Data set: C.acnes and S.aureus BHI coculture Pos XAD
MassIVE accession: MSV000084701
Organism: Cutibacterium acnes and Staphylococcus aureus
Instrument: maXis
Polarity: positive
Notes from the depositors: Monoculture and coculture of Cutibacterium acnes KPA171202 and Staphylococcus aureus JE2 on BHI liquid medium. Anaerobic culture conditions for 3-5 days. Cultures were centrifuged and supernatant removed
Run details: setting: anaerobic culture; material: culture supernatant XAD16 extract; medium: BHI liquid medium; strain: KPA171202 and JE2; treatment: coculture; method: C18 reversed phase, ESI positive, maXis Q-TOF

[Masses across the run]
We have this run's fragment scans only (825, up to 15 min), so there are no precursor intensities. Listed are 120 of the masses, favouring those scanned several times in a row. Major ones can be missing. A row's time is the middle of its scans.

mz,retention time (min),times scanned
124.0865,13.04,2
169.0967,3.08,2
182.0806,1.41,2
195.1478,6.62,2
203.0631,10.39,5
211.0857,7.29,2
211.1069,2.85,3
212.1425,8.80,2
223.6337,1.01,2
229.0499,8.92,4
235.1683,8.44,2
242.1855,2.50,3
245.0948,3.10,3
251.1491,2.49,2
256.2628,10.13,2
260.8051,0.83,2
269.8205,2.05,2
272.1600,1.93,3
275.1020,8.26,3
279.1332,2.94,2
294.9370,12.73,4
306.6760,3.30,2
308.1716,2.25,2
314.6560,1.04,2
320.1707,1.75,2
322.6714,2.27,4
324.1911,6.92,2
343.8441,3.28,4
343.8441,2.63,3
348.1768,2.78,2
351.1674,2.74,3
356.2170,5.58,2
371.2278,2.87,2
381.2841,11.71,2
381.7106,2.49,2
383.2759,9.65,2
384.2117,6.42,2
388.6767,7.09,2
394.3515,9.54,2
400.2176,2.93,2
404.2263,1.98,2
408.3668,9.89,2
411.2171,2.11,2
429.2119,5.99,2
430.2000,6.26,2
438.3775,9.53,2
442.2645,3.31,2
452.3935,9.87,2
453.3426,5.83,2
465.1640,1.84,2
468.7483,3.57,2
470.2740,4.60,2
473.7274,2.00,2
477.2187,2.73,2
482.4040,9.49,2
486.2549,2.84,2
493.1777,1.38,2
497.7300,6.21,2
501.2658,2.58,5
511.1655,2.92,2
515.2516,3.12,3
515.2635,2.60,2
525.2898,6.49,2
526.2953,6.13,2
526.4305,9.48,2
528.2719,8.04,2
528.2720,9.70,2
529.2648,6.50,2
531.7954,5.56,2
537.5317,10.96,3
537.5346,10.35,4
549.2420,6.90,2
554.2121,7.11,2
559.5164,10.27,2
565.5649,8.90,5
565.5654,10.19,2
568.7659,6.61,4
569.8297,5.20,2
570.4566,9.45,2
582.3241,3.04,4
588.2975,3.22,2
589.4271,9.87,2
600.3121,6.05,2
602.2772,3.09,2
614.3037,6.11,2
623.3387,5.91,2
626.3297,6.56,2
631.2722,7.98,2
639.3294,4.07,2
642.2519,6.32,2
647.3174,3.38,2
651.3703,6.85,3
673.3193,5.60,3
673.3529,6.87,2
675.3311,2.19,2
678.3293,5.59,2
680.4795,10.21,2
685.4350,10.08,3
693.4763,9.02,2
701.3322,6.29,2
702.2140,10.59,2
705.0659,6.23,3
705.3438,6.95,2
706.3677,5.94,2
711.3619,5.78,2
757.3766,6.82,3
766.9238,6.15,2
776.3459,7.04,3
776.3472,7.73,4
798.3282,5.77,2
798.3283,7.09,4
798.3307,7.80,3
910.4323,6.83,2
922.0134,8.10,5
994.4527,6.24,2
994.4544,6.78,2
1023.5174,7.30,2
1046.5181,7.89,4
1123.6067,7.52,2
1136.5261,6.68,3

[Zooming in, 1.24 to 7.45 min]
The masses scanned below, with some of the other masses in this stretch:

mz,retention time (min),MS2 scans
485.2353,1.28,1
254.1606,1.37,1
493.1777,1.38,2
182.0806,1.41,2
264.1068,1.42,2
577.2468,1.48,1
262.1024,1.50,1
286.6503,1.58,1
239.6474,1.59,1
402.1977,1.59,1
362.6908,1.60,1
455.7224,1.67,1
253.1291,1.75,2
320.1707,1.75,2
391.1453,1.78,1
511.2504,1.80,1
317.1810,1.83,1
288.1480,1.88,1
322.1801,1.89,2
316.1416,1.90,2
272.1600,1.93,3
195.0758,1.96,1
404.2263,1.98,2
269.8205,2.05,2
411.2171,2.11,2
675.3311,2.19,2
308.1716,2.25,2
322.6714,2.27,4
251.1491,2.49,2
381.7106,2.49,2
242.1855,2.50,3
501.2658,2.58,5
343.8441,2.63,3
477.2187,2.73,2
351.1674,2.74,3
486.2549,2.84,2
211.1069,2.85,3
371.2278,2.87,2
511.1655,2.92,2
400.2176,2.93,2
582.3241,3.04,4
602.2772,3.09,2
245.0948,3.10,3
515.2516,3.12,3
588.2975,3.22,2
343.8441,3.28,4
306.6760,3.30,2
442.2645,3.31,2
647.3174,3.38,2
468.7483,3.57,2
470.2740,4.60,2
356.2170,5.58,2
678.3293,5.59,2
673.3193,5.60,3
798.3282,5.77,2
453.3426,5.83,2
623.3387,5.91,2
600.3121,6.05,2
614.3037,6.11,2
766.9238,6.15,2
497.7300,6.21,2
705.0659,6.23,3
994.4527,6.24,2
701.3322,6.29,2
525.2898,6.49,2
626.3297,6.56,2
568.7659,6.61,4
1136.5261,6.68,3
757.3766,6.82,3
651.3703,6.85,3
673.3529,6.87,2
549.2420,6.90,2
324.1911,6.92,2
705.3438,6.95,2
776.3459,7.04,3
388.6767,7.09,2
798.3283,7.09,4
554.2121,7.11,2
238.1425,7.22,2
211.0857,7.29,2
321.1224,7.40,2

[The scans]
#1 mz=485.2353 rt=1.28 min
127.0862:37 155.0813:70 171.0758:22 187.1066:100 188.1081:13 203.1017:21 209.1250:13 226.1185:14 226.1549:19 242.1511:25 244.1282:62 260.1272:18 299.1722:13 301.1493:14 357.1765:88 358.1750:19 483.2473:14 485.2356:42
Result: By mass alone: 171.0758 C7H11N2O3+, 155.0813 C7H11N2O2+, 127.0862 C6H11N2O+.

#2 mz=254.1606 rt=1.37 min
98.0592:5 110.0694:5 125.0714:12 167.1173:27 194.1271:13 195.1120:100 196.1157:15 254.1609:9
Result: [M+H]+ of C11H19N5O2; a weak lead is Verpacamide A, NC(N)=NCCCC1NC(=O)C2CCCN2C1=O or something close to it. Estimated probability 0.62. Class: Carboxylic acids and derivatives. This scan alone may not settle the call.
Annotated peaks:
  254.1609 precursor
  195.1120 C10H15N2O2+ (CH5N3 lost)
  167.1173 C9H15N2O+ (C2H5N3O lost)
  125.0714 C6H9N2O+
  98.0592 C5H8NO+

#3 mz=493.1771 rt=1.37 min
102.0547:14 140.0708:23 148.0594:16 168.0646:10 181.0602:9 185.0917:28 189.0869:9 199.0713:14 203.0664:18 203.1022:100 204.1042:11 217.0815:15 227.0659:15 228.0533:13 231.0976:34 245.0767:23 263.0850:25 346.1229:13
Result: Likely formula C18H28N4O12 ([M+H]+, ion C18H29N4O12+). Estimated probability 0.90.
Annotated peaks:
  346.1229 C13H20N3O8+
  245.0767 C9H13N2O6+
  231.0976 C9H15N2O5+
  227.0659 C9H11N2O5+
  217.0815 C8H13N2O5+
  203.1022 C8H15N2O4+
  203.0664 C7H11N2O5+
  199.0713 C8H11N2O4+
  189.0869 C7H13N2O4+
  185.0917 C8H13N2O3+
  181.0602 C8H9N2O3+
  168.0646 C8H10NO3+
  148.0594 C5H10NO4+
  140.0708 C7H10NO2+
  102.0547 C4H8NO2+
Possible structures for C18H28N4O12 [M+H]+ (probability):
  CC(O)C(N)C(=O)NC(CCC(=O)O)C(=O)NC(CC(=O)O)C(=O)NC(CCC(=O)O)C(=O)O (in silico) 0.12
  not listed 0.88

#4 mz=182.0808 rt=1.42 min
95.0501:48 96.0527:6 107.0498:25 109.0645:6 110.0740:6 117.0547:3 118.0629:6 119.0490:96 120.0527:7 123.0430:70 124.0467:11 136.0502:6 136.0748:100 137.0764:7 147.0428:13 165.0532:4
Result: [M+H]+ of C9H11NO3; best candidate, uncertain: Tyrosine, NC(Cc1ccc(O)cc1)C(=O)O. This spectrum alone may not be enough to confirm it. Estimated probability 0.51.
Annotated peaks:
  165.0532 C9H9O3+ (NH3 lost)
  147.0428 C9H7O2+ (H2O + NH3 lost)
  136.0748 C8H10NO+ (CH2O2 lost)
  123.0430 C7H7O2+ (C2H5NO lost)
  119.0490 C8H7O+ (CH5NO2 lost)
  109.0645 C7H9O+ (C2H3NO2 lost)
  107.0498 C7H7O+ (C2H5NO2 lost)
Possible structures for C9H11NO3 [M+H]+ (probability):
  Tyrosine, NC(Cc1ccc(O)cc1)C(=O)O 0.51
  not listed 0.49

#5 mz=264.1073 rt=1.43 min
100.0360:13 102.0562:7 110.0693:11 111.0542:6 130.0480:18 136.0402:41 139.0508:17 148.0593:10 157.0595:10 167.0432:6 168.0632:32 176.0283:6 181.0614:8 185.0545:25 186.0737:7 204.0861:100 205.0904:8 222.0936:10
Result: Ion formula C10H18NO7+; adduct and structure open. This scan alone may not settle the call.

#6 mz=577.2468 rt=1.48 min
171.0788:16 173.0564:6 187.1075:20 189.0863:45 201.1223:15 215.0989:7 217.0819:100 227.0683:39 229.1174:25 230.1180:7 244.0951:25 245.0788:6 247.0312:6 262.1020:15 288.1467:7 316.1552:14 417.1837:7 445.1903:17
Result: Likely formula C22H36N6O12 ([M+H]+, ion C22H37N6O12+). Estimated probability 0.89. Class: Carboxylic acids and derivatives.
Annotated peaks:
  445.1903 C18H29N4O9+
  316.1552 C19H18N5+
  262.1020 C9H16N3O6+
  244.0951 C14H14NO3+
  229.1174 C10H17N2O4+
  227.0683 C12H9N3O2+•
  201.1223 C9H17N2O3+
  189.0863 C7H13N2O4+
  187.1075 C8H15N2O3+
  173.0564 C7H5N6+
  171.0788 C10H9N3+•

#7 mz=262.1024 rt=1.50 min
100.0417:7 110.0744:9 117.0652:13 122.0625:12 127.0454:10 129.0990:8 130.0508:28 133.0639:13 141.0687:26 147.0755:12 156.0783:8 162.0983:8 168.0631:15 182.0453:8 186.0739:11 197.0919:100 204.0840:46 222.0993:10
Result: Tentative composition C9H16N3O6+. This spectrum alone may not be enough to confirm it.

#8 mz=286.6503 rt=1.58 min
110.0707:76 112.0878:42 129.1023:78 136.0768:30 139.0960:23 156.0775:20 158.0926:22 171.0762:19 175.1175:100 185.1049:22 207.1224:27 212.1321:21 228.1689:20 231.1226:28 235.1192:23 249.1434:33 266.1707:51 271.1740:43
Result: Unassigned.

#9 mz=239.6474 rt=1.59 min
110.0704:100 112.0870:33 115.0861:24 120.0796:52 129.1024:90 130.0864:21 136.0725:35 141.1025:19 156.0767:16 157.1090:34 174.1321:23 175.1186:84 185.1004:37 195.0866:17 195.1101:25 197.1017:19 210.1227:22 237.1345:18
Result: No annotation.

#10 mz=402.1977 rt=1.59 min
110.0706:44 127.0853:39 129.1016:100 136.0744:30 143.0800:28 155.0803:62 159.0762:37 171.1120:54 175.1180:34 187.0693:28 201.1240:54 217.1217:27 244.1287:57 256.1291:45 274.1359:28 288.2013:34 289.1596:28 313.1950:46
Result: By mass alone: 171.1120 C8H15N2O2+, 159.0762 C6H11N2O3+, 129.1016 C6H13N2O+, 110.0706 C5H8N3+.

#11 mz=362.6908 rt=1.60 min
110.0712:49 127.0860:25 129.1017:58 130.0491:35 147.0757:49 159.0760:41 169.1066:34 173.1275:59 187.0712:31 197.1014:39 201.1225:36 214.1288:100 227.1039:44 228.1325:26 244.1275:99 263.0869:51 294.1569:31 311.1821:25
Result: By mass alone: 159.0760 C6H11N2O3+, 147.0757 C5H11N2O3+, 130.0491 C5H8NO3+, 129.1017 C6H13N2O+, 127.0860 C6H11N2O+, 110.0712 C5H8N3+.

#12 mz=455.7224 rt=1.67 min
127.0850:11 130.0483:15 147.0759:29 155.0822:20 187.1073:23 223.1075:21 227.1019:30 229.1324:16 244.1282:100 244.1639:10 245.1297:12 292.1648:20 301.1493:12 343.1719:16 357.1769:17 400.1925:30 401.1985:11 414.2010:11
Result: By mass alone: 147.0759 C5H11N2O3+.

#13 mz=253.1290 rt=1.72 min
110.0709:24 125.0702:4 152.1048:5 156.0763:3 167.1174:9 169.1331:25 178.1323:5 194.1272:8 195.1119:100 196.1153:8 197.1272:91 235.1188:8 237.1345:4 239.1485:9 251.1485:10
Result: [M+H]+ of C11H16N4O3; a weak lead is Pro-His, O=C(O)C(Cc1cnc[nH]1)NC(=O)C1CCCN1 or something close to it. Estimated probability 0.51. Class: Carboxylic acids and derivatives.
Annotated peaks:
  235.1188 C11H15N4O2+ (H2O lost)
  197.1272 C10H17N2O2+ (CN2O lost)
  195.1119 C10H15N2O2+ (CH2N2O lost)
  194.1272 C10H16N3O+ (CHNO2 lost)
  178.1323 C10H16N3+ (CHNO3 lost)
  169.1331 C9H17N2O+ (C2N2O2 lost)
  167.1174 C9H15N2O+ (C2H2N2O2 lost)
  110.0709 C5H8N3+
Possible structures for C11H16N4O3 [M+H]+ (probability):
  Pro-His, O=C(O)C(Cc1cnc[nH]1)NC(=O)C1CCCN1 0.39
  Histidylproline, NC(Cc1c[nH]cn1)C(=O)N1CCCC1C(=O)O 0.06
  not listed 0.55

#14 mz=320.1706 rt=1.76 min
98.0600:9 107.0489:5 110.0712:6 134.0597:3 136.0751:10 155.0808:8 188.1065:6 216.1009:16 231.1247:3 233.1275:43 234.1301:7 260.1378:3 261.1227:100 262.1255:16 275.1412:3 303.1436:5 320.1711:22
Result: [M+H]+ of C15H21N5O3; a weak lead is N=C(N)NCCCC1NC(=O)C(Cc2ccc(O)cc2)NC1=O or something close to it. Estimated probability 0.66.
Annotated peaks:
  320.1711 precursor
  303.1436 C15H19N4O3+ (NH3 lost)
  261.1227 C14H17N2O3+ (CH5N3 lost)
  233.1275 C13H17N2O2+ (C2H5N3O lost)
  216.1009 C13H14NO2+
  188.1065 C12H14NO+
  155.0808 C7H11N2O2+
  136.0751 C8H10NO+
  110.0712 C5H8N3+
  107.0489 C7H7O+
  98.0600 C5H8NO+

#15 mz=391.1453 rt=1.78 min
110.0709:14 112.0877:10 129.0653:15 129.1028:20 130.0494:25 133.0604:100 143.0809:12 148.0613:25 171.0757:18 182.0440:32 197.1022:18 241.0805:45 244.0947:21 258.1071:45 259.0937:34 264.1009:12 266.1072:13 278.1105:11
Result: [M+H]+ of C14H22N4O9; a weak lead is Glu-Glu-Asn, NC(=O)CC(NC(=O)C(CCC(=O)O)NC(=O)C(N)CCC(=O)O)C(=O)O or something close to it. Estimated probability 0.51.
Annotated peaks:
  259.0937 C13H13N3O3+•
  258.1071 C10H16N3O5+
  244.0947 C12H12N4O2+•
  241.0805 C10H13N2O5+
  182.0440 C8H8NO4+
  171.0757 C7H11N2O3+
  143.0809 C6H11N2O2+
  133.0604 C4H9N2O3+
  130.0494 C5H8NO3+
  129.1028 C6H13N2O+
  129.0653 C5H9N2O2+
  110.0709 C5H8N3+

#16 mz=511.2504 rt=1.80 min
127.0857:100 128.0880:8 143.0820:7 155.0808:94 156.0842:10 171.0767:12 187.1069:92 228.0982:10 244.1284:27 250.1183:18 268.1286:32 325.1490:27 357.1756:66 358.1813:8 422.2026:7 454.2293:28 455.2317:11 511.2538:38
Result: [M+H]+ of C22H34N6O8; a weak lead is CC(NC(=O)C1CCCN1C(=O)CNC(=O)C1CC(O)CN1C(=O)C1CCCN1C(=O)CN)C(=O)O or something close to it. Estimated probability 0.57. Class: Polypeptides.
Annotated peaks:
  511.2538 precursor
  422.2026 C19H28N5O6+ (C3H7NO2 lost)
  357.1756 C15H25N4O6+
  325.1490 C14H21N4O5+
  268.1286 C12H18N3O4+
  250.1183 C12H16N3O3+
  244.1284 C10H18N3O4+
  228.0982 C11H16O5+•
  187.1069 C8H15N2O3+
  171.0767 C7H11N2O3+
  155.0808 C7H11N2O2+
  143.0820 C6H11N2O2+
  127.0857 C6H11N2O+

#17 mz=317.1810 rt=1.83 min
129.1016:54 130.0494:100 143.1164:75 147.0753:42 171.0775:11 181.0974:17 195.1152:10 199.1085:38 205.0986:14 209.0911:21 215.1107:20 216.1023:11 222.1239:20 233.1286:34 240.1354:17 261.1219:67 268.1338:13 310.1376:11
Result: By mass alone: 130.0494 C5H8NO3+, 129.1016 C6H13N2O+.

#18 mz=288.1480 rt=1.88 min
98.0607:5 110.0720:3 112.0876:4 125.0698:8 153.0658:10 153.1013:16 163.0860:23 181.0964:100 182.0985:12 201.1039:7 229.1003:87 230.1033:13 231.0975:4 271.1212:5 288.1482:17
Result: Likely formula C11H21N5O2S ([M+H]+, ion C11H22N5O2S+). Estimated probability 0.90.
Annotated peaks:
  288.1482 precursor
  271.1212 C11H19N4O2S+ (NH3 lost)
  229.1003 C10H17N2O2S+ (CH5N3 lost)
  181.0964 C9H13N2O2+
  163.0860 C9H11N2O+
  153.1013 C8H13N2O+
  153.0658 C7H9N2O2+
  125.0698 C6H9N2O+
  98.0607 C5H8NO+
Possible structures for C11H21N5O2S [M+H]+ (probability):
  CSCCC1NC(=O)C(CCCNC(=N)N)NC1=O (in silico) 0.20
  not listed 0.80

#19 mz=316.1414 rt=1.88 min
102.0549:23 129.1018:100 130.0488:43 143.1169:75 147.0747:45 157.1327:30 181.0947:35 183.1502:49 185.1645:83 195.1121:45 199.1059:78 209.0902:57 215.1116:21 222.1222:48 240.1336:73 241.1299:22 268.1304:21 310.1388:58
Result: By mass alone: 157.1327 C8H17N2O+, 129.1018 C6H13N2O+, 102.0549 C4H8NO2+.

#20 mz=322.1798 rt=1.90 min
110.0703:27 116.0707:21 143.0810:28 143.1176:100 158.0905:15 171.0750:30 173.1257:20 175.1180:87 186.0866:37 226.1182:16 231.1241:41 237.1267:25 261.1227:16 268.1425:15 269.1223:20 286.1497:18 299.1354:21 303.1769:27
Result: By mass alone: 143.1176 C7H15N2O+, 143.0810 C6H11N2O2+, 116.0707 C5H10NO2+, 110.0703 C5H8N3+.

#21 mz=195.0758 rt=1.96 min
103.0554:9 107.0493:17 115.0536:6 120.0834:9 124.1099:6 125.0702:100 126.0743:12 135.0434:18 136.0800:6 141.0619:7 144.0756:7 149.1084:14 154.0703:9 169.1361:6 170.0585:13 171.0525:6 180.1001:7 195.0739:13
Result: Tentative composition C9H11N2O3+. Estimated probability 0.81.
Annotated peaks:
  195.0739 precursor
  135.0434 C8H7O2+ (CH4N2O lost)
  125.0702 C6H9N2O+ (C3H2O2 lost)
  107.0493 C7H7O+ (C2H4N2O2 lost)

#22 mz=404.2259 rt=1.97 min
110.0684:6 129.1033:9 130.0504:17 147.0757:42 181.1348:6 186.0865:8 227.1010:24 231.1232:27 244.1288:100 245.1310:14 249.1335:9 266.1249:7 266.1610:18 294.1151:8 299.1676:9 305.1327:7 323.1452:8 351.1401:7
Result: By mass alone: 147.0757 C5H11N2O3+.

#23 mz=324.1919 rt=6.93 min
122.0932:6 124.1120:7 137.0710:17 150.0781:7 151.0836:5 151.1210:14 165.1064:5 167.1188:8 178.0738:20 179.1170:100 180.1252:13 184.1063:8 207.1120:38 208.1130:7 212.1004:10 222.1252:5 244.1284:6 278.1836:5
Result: Tentative composition C16H26N3O4+. Estimated probability 0.73.
Annotated peaks:
  244.1284 C10H18N3O4+ (C6H8 lost)
  207.1120 C11H15N2O2+
  180.1252 C10H16N2O+•
  179.1170 C10H15N2O+
  178.0738 C9H10N2O2+•
  137.0710 C7H9N2O+
  124.1120 C8H14N+

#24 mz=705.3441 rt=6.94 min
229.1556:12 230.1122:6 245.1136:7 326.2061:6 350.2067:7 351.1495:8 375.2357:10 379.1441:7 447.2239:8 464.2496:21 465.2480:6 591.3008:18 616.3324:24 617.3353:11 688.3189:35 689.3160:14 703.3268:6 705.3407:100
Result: Mass differences fit NH3 to 688.3189. Formula candidates: C36H50N4NaO9+, score 0.23.

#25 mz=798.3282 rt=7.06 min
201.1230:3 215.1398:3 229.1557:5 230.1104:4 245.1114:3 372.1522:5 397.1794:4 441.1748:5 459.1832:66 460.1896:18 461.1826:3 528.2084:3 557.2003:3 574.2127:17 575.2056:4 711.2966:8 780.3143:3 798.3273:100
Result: Likely formula C35H49N7O13 ([M+Na]+, ion C35H49N7NaO13+). This ion alone may not settle the call. Estimated probability 0.86.
Annotated peaks:
  798.3273 precursor
  780.3143 C35H47N7NaO12+ (H2O lost)
  711.2966 C34H43N6O11+
  230.1104 C7H17N3NaO4+
  229.1557 C14H22NaO+
  215.1398 C13H20NaO+
  201.1230 C9H17N2O3+

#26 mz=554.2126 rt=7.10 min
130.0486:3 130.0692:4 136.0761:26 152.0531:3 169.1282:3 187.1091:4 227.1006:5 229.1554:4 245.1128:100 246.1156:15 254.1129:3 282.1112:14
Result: Tentative composition C28H32N3O9+. This scan alone may not settle the call. Estimated probability 0.73.
Annotated peaks:
  282.1112 C17H16NO3+
  245.1128 C10H17N2O5+
  136.0761 C8H10NO+

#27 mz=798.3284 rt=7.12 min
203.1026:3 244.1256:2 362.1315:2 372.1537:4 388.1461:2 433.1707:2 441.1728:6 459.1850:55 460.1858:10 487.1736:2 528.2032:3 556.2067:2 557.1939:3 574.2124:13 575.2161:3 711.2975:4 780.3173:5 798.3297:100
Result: Tentative composition C35H49N7NaO13+. This ion alone may not settle the call. Estimated probability 0.64.
Annotated peaks:
  798.3297 precursor
  780.3173 C35H47N7NaO12+ (H2O lost)
  711.2975 C34H43N6O11+

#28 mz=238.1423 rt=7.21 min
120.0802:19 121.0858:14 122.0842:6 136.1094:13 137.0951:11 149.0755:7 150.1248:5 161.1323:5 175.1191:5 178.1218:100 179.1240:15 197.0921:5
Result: Likely formula C13H19NO3 ([M+H]+, ion C13H20NO3+). Estimated probability 0.74.
Annotated peaks:
  178.1218 C11H16NO+ (C2H4O2 lost)
  161.1323 C12H17+ (CH3NO3 lost)
  137.0951 C9H13O+
  121.0858 C5H13O3+
  120.0802 C8H10N+

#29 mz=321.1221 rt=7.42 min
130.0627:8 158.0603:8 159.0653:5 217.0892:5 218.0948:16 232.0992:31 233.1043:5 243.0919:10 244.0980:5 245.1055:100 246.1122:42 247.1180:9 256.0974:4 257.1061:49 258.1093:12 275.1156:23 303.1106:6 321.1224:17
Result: Likely formula C19H16N2O3 ([M+H]+, ion C19H17N2O3+).

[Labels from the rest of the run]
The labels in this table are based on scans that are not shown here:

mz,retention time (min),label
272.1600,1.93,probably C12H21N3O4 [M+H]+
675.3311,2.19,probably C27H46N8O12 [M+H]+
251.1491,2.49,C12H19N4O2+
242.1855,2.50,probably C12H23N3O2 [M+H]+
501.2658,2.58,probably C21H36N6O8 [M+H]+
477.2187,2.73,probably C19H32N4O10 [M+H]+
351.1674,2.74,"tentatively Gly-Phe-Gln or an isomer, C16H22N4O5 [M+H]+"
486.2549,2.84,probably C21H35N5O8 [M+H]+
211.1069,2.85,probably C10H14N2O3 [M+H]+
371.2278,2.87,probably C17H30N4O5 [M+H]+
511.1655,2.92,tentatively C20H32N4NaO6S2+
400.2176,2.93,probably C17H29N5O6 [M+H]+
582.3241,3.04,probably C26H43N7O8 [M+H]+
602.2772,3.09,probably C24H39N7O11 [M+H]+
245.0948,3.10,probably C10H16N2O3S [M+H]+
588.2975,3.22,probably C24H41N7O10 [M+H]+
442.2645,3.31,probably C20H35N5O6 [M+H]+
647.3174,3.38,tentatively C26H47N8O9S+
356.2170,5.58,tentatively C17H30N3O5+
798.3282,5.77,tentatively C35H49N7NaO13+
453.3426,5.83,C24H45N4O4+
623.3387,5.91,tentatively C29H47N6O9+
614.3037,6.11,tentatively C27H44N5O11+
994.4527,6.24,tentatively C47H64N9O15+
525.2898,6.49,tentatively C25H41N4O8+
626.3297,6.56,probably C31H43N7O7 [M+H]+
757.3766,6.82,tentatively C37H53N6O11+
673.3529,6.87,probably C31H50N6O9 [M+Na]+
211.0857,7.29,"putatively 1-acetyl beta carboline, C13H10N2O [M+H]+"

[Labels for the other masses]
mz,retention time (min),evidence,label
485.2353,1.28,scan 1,unknown
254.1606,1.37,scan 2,"tentatively Verpacamide A or an isomer, C11H19N5O2 [M+H]+"
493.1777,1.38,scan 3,probably C18H28N4O12 [M+H]+
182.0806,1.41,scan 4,"tentatively Tyrosine, C9H11NO3 [M+H]+"
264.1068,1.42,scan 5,probably C10H18NO7+
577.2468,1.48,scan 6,probably C22H36N6O12 [M+H]+
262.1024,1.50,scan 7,tentatively C9H16N3O6+
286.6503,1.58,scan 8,unknown
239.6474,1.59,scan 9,unknown
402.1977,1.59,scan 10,unknown
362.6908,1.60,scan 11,unknown
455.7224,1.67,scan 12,unknown
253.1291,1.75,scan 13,"tentatively Pro-His or an isomer, C11H16N4O3 [M+H]+"
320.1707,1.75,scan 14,"tentatively N=C(N)NCCCC1NC(=O)C(Cc2ccc(O)cc2)NC1=O or an isomer, C15H21N5O3 [M+H]+"
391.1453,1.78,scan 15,"tentatively Glu-Glu-Asn or an isomer, C14H22N4O9 [M+H]+"
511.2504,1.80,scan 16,"tentatively CC(NC(=O)C1CCCN1C(=O)CNC(=O)C1CC(O)CN1C(=O)C1CCCN1C(=O)CN)C(=O)O or an isomer, C22H34N6O8 [M+H]+"
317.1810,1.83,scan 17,unknown
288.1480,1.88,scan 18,probably C11H21N5O2S [M+H]+
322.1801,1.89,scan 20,unknown
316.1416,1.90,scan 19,unknown
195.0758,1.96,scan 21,tentatively C9H11N2O3+
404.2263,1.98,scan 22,unknown
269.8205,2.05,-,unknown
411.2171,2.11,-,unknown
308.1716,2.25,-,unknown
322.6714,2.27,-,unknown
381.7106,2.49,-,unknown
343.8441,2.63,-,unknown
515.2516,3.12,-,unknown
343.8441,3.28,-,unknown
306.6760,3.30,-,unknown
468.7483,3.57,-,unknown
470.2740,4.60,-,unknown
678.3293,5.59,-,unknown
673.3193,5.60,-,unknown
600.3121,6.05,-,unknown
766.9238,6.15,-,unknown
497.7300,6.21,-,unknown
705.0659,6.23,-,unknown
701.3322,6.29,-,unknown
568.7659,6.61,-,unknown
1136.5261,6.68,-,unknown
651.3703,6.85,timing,probably [M+H]+ of the molecule that gives 673.3529 (C31H50N6O9)
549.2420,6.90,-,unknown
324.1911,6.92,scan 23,tentatively C16H26N3O4+
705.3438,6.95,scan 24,unknown
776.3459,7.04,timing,probably [M+H]+ of the molecule that gives 798.3283 (C35H49N7O13)
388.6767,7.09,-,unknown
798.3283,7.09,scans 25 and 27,probably C35H49N7O13 [M+Na]+
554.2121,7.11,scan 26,tentatively C28H32N3O9+
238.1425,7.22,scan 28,probably C13H19NO3 [M+H]+
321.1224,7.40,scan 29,probably C19H16N2O3 [M+H]+

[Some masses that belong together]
- At 6.87 min, 2 masses probably come from one molecule, C31H50N6O9: 673.3529 [M+Na]+ and 651.3703 [M+H]+.
- At 7.09 min, 2 masses probably come from one molecule, C35H49N7O13: 798.3283 [M+Na]+ and 776.3459 [M+H]+.